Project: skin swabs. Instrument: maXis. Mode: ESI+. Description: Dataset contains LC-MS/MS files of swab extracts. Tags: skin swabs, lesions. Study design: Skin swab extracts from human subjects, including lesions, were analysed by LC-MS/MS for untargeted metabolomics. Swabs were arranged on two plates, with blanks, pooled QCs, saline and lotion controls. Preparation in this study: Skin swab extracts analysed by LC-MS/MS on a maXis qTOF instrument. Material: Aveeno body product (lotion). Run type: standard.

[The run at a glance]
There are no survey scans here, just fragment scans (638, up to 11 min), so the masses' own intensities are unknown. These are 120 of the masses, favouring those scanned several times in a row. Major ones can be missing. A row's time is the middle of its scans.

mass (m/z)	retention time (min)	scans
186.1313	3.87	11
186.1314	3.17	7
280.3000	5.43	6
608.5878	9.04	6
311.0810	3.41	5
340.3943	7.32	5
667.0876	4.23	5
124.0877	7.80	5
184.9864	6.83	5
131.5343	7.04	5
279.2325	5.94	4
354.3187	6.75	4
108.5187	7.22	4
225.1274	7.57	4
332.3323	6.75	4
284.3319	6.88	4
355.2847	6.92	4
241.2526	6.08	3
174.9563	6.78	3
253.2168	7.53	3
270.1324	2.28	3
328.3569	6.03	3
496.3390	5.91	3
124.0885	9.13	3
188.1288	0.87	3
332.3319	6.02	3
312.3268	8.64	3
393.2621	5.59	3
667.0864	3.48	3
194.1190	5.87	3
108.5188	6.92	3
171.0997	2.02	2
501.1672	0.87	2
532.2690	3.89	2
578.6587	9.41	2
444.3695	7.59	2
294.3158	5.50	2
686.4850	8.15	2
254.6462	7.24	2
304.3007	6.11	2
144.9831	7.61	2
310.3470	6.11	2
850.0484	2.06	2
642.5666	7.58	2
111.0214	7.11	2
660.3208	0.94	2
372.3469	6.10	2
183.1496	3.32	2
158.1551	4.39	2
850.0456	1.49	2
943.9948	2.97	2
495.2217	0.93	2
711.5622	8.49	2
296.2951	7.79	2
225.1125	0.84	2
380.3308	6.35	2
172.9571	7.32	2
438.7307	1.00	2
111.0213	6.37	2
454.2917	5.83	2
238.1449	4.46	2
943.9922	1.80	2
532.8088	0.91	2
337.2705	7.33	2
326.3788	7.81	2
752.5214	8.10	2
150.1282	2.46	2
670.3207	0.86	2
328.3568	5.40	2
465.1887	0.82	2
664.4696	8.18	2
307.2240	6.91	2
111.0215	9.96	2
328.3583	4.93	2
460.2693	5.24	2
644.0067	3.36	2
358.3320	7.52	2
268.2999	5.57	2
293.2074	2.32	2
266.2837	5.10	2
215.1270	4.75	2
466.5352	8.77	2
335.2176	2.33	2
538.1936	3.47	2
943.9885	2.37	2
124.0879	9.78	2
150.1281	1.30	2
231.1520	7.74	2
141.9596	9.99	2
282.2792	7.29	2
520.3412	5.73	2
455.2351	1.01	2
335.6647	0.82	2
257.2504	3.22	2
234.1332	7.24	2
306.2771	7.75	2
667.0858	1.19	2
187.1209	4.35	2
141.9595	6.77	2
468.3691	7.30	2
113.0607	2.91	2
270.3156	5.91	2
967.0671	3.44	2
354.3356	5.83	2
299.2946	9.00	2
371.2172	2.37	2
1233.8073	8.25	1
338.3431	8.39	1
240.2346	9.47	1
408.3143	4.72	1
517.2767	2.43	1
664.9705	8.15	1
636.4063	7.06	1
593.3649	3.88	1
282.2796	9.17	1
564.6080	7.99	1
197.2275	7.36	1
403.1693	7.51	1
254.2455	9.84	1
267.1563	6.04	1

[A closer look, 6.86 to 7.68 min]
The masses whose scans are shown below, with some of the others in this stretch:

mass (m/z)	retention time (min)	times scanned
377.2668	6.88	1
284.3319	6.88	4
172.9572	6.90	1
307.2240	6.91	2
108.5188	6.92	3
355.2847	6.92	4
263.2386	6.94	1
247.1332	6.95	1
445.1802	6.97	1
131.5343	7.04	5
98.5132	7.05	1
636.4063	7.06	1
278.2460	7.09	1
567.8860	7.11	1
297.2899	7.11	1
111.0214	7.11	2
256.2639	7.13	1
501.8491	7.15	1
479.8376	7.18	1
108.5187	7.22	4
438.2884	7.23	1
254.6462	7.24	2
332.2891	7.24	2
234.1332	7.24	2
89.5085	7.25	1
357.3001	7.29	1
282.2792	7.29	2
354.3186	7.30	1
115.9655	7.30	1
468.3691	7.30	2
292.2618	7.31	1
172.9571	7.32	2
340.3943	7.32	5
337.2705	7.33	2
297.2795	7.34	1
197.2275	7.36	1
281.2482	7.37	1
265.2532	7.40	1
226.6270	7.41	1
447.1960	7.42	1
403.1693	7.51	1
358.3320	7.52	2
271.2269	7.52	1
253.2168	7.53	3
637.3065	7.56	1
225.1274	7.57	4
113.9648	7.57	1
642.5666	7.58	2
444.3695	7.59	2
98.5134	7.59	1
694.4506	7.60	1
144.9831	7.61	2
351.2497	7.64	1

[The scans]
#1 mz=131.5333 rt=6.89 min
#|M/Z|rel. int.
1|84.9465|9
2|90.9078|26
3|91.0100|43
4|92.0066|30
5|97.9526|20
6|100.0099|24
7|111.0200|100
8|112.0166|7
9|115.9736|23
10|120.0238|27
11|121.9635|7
Likely inorganic or metal-containing ion. A better scan would help confirm this.

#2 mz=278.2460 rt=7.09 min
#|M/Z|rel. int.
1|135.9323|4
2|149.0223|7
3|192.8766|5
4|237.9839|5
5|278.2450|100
Best ion formula, uncertain: C16H33NNaO+. This ion alone may not settle the call.

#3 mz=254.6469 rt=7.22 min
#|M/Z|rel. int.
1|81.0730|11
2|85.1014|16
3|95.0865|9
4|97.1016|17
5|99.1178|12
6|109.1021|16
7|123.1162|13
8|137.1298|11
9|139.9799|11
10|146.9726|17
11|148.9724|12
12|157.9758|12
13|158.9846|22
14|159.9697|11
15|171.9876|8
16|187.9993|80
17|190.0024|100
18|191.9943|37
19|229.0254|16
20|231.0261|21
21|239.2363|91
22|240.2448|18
Unassigned.

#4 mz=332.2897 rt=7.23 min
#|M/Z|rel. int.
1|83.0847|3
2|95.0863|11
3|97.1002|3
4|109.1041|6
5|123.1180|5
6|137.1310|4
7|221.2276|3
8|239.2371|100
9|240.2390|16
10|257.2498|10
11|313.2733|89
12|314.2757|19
Small ions: 123.1180 C9H15+, 95.0863 C7H11+.

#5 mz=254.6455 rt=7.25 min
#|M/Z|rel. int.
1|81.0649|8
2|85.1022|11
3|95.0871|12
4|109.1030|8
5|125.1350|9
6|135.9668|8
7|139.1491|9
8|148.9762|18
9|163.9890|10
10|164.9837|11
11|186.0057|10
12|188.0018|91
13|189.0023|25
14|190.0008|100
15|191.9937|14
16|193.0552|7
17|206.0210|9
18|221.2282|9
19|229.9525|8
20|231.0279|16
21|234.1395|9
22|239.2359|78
No confident match or formula.

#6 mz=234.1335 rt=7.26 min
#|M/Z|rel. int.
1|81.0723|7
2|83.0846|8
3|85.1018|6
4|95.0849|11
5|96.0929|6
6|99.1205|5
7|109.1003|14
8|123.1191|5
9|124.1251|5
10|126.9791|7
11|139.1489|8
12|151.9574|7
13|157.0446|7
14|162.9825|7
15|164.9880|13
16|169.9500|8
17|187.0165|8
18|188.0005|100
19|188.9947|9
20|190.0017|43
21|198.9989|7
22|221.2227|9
Small ions: 85.1018 C6H13+, 83.0846 C6H11+.

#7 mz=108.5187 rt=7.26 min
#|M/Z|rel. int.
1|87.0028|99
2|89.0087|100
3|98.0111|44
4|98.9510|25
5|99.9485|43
Likely inorganic or metal-containing ion. A better scan would help confirm this.

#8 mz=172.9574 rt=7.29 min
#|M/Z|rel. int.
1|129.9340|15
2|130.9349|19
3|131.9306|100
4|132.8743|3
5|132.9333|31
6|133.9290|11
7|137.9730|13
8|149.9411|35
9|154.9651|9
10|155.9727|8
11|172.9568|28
Likely inorganic or metal-containing ion.

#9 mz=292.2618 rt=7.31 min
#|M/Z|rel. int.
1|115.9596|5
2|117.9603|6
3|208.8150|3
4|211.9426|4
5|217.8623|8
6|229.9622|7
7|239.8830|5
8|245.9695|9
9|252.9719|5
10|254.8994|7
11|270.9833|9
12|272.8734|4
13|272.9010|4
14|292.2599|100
Best ion formula, uncertain: C17H35NNaO+. This ion alone may not settle the call.

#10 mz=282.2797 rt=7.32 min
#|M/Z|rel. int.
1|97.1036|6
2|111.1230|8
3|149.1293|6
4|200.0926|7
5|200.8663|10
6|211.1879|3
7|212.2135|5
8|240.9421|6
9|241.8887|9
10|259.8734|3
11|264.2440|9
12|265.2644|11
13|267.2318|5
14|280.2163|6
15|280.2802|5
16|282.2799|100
Best ion formula, uncertain: C18H36NO+. A better scan would help confirm this.

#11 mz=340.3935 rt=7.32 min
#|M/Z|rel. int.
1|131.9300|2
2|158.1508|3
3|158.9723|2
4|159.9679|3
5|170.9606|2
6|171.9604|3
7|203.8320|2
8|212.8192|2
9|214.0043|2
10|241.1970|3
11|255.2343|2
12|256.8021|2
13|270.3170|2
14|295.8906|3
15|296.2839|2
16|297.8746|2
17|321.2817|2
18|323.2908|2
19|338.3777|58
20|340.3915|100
Best ion formula, uncertain: C23H50N+.

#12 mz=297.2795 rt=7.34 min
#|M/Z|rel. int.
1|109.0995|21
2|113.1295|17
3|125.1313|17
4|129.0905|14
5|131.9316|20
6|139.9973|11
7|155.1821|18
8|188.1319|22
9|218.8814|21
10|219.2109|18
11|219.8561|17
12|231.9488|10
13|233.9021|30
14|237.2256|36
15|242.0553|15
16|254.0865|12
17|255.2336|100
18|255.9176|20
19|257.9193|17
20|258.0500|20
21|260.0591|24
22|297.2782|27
Best ion formula, uncertain: C19H37O2+. Much of the strong signal is not assigned to this ion.

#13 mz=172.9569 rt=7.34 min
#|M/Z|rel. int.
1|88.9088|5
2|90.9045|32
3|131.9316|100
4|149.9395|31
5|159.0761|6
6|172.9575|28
Likely inorganic or metal-containing ion.

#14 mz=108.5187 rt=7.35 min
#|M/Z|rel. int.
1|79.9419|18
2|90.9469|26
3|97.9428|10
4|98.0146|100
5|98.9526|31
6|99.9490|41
Likely inorganic or metal-containing ion.

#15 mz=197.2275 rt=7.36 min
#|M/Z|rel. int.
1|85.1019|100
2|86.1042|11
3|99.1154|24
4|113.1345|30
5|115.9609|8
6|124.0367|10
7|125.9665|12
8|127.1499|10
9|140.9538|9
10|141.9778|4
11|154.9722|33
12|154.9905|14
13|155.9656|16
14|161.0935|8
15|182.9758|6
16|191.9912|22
Ion formula C14H29+; adduct and structure open. A better scan would help confirm this. Much of the strong signal is not assigned to this ion.

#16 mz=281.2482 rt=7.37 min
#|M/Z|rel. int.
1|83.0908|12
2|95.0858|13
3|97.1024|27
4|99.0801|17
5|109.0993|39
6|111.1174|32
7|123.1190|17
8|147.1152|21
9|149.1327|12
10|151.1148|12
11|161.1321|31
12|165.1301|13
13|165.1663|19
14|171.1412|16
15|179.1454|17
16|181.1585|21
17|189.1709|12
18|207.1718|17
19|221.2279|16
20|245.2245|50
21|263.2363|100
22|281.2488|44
Ion formula C18H33O2+; adduct and structure open.
Assigned peaks: m/z 95.0858 C7H11+ loss of C11H22O2; m/z 97.1024 C7H13+ loss of C11H20O2; m/z 99.0801 C6H11O+ loss of C12H22O; m/z 109.0993 C8H13+ loss of C10H20O2; m/z 111.1174 C8H15+ loss of C10H18O2; m/z 147.1152 C11H15+; m/z 149.1327 C11H17+ loss of C7H16O2; m/z 181.1585 C12H21O+ loss of C6H12O; m/z 207.1718 C14H23O+ loss of C4H10O; m/z 221.2279 C16H29+ loss of C2H4O2; m/z 245.2245 C18H29+ loss of 2 H2O; m/z 263.2363 C18H31O+ loss of H2O; m/z 281.2488 C18H33O2+ (precursor)

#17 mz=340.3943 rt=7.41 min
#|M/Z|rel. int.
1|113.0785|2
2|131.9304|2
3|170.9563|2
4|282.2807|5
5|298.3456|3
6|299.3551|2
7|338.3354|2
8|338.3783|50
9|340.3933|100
Best ion formula, uncertain: C23H50N+.

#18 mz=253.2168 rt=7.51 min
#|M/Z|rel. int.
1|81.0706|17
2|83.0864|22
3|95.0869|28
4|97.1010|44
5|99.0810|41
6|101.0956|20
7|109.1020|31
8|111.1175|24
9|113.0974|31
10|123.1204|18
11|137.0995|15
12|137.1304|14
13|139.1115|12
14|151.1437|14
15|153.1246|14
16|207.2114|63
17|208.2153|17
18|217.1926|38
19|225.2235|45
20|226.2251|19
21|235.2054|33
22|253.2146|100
Ion formula C16H29O2+; adduct and structure open.
Assigned peaks: m/z 81.0706 C6H9+ loss of C10H20O2; m/z 83.0864 C6H11+ loss of C10H18O2; m/z 95.0869 C7H11+ loss of C9H18O2; m/z 97.1010 C7H13+ loss of C9H16O2; m/z 99.0810 C6H11O+ loss of C10H18O; m/z 101.0956 C6H13O+ loss of C10H16O; m/z 109.1020 C8H13+ loss of C8H16O2; m/z 111.1175 C8H15+ loss of C8H14O2; m/z 113.0974 C7H13O+ loss of C9H16O; m/z 137.1304 C10H17+ loss of C6H12O2; m/z 139.1115 C9H15O+ loss of C7H14O; m/z 207.2114 C15H27+ loss of CH2O2; m/z 217.1926 C16H25+ loss of 2 H2O; m/z 225.2235 C15H29O+ loss of CO; m/z 235.2054 C16H27O+ loss of H2O; m/z 253.2146 C16H29O2+ (precursor)

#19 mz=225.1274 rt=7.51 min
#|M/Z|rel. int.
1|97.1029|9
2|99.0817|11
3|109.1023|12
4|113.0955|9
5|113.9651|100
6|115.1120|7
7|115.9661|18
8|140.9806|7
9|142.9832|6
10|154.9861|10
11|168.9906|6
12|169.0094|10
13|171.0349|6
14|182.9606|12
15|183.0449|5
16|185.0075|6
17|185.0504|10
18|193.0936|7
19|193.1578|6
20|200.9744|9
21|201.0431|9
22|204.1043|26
Small ions: 109.1023 C8H13+, 97.1029 C7H13+.

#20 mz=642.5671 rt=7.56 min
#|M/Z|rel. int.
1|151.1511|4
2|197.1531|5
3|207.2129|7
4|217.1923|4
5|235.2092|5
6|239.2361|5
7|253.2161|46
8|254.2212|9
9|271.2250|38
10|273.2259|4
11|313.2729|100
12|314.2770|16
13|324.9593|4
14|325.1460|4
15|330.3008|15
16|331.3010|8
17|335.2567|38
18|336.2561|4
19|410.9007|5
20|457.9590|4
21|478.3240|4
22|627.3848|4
Best ion formula, uncertain: C38H76NO6+.
Assigned peaks: m/z 197.1531 C12H21O2+; m/z 207.2129 C15H27+; m/z 239.2361 C16H31O+; m/z 253.2161 C16H29O2+; m/z 271.2250 C16H31O3+; m/z 313.2729 C19H37O3+; m/z 330.3008 C19H40NO3+; m/z 331.3010 C23H39O+; m/z 335.2567 C21H35O3+; m/z 336.2561 C20H34NO3+

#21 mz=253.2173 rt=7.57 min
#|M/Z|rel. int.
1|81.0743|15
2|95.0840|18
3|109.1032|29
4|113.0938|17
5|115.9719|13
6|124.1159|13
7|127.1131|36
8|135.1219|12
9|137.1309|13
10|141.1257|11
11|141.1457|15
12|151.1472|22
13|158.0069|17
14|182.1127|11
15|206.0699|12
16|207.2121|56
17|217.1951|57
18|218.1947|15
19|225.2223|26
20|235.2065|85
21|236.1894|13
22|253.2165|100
Best ion formula, uncertain: C16H29O2+.
Assigned peaks: m/z 95.0840 C7H11+ loss of C9H18O2; m/z 127.1131 C8H15O+ loss of C8H14O; m/z 137.1309 C10H17+ loss of C6H12O2; m/z 141.1257 C9H17O+ loss of C7H12O; m/z 151.1472 C11H19+ loss of C5H10O2; m/z 207.2121 C15H27+ loss of CH2O2; m/z 217.1951 C16H25+ loss of 2 H2O; m/z 225.2223 C15H29O+ loss of CO; m/z 235.2065 C16H27O+ loss of H2O; m/z 253.2165 C16H29O2+ (precursor)

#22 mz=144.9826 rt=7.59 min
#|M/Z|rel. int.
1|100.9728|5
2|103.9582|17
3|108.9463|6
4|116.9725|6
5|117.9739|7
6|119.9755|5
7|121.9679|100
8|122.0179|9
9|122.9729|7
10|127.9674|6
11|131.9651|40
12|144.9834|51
Likely inorganic or metal-containing ion.

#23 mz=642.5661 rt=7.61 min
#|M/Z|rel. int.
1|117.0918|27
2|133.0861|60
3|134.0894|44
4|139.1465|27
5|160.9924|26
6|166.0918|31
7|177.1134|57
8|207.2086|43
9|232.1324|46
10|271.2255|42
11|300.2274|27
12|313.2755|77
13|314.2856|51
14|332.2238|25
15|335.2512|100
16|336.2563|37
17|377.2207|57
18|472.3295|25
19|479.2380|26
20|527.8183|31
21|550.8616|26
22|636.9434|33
Best ion formula, uncertain: C38H76NO6+. A better scan would help confirm this. Much of the strong signal is not assigned to this ion.

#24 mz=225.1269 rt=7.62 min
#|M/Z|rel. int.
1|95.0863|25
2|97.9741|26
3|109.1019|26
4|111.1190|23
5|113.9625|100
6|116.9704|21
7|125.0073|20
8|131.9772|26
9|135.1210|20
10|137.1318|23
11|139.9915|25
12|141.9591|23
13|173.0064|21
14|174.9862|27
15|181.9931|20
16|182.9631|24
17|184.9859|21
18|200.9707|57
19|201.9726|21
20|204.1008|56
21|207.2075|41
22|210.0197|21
Small ions: 109.1019 C8H13+, 95.0863 C7H11+.

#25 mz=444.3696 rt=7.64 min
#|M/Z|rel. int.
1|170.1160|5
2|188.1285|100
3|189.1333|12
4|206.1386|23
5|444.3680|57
C25H50NO5+; most likely C25H49NO5 as [M+H]+. No structure assigned. Class: Fatty Acyls.
Assigned peaks: m/z 170.1160 C9H16NO2+; m/z 188.1285 C9H18NO3+; m/z 206.1386 C9H20NO4+; m/z 444.3680 C25H50NO5+ (precursor)
Chance of each structure for C25H49NO5 [M+H]+: 21% CCCCCCCCCCCCCCCC(=O)OCCCNC(=O)C(O)C(C)(C)CO (in silico); 6% CCCCCCCCCCCCCCCC(=O)OCC(C)(C)C(O)C(=O)NCCCO; 73% none of these

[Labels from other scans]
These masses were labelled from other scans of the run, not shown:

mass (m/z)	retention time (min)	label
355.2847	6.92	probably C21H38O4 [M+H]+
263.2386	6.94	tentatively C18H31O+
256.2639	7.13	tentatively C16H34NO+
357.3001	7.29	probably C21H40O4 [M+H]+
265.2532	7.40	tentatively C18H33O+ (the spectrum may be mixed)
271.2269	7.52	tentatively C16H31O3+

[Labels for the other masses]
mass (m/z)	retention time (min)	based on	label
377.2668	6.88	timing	probably [M+Na]+ of the molecule that gives 355.2847 (C21H38O4)
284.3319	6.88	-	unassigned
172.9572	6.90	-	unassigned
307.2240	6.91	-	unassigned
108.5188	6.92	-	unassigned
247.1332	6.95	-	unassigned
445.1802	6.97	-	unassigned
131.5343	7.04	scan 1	probably an inorganic or metal-containing ion
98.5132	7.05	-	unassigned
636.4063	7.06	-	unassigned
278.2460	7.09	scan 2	tentatively C16H33NNaO+
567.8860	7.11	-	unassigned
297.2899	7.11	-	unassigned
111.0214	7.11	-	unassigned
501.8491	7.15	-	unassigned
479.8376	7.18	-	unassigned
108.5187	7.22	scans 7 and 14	probably an inorganic or metal-containing ion
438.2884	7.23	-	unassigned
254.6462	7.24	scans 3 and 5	unassigned
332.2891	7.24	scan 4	unassigned
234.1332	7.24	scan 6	unassigned
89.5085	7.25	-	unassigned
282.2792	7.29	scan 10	tentatively C18H36NO+
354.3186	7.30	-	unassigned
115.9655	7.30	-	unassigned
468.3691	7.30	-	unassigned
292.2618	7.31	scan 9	tentatively C17H35NNaO+
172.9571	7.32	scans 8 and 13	probably an inorganic or metal-containing ion
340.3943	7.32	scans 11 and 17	tentatively C23H50N+
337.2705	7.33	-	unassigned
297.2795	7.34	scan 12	tentatively C19H37O2+ (the spectrum may be mixed)
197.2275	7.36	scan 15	probably C14H29+ (the spectrum may be mixed)
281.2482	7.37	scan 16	C18H33O2+
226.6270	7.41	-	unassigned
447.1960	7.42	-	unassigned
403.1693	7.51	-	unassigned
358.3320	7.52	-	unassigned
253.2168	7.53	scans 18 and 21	C16H29O2+
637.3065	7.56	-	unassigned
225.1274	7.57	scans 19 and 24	unassigned
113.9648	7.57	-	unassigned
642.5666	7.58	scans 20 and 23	tentatively C38H76NO6+
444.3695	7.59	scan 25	probably C25H49NO5 [M+H]+
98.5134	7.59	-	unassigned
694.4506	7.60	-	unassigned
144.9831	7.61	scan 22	probably an inorganic or metal-containing ion
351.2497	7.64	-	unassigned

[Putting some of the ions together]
- At 6.92 min, 2 masses probably come from one molecule, C21H38O4: 355.2847 [M+H]+ and 377.2668 [M+Na]+.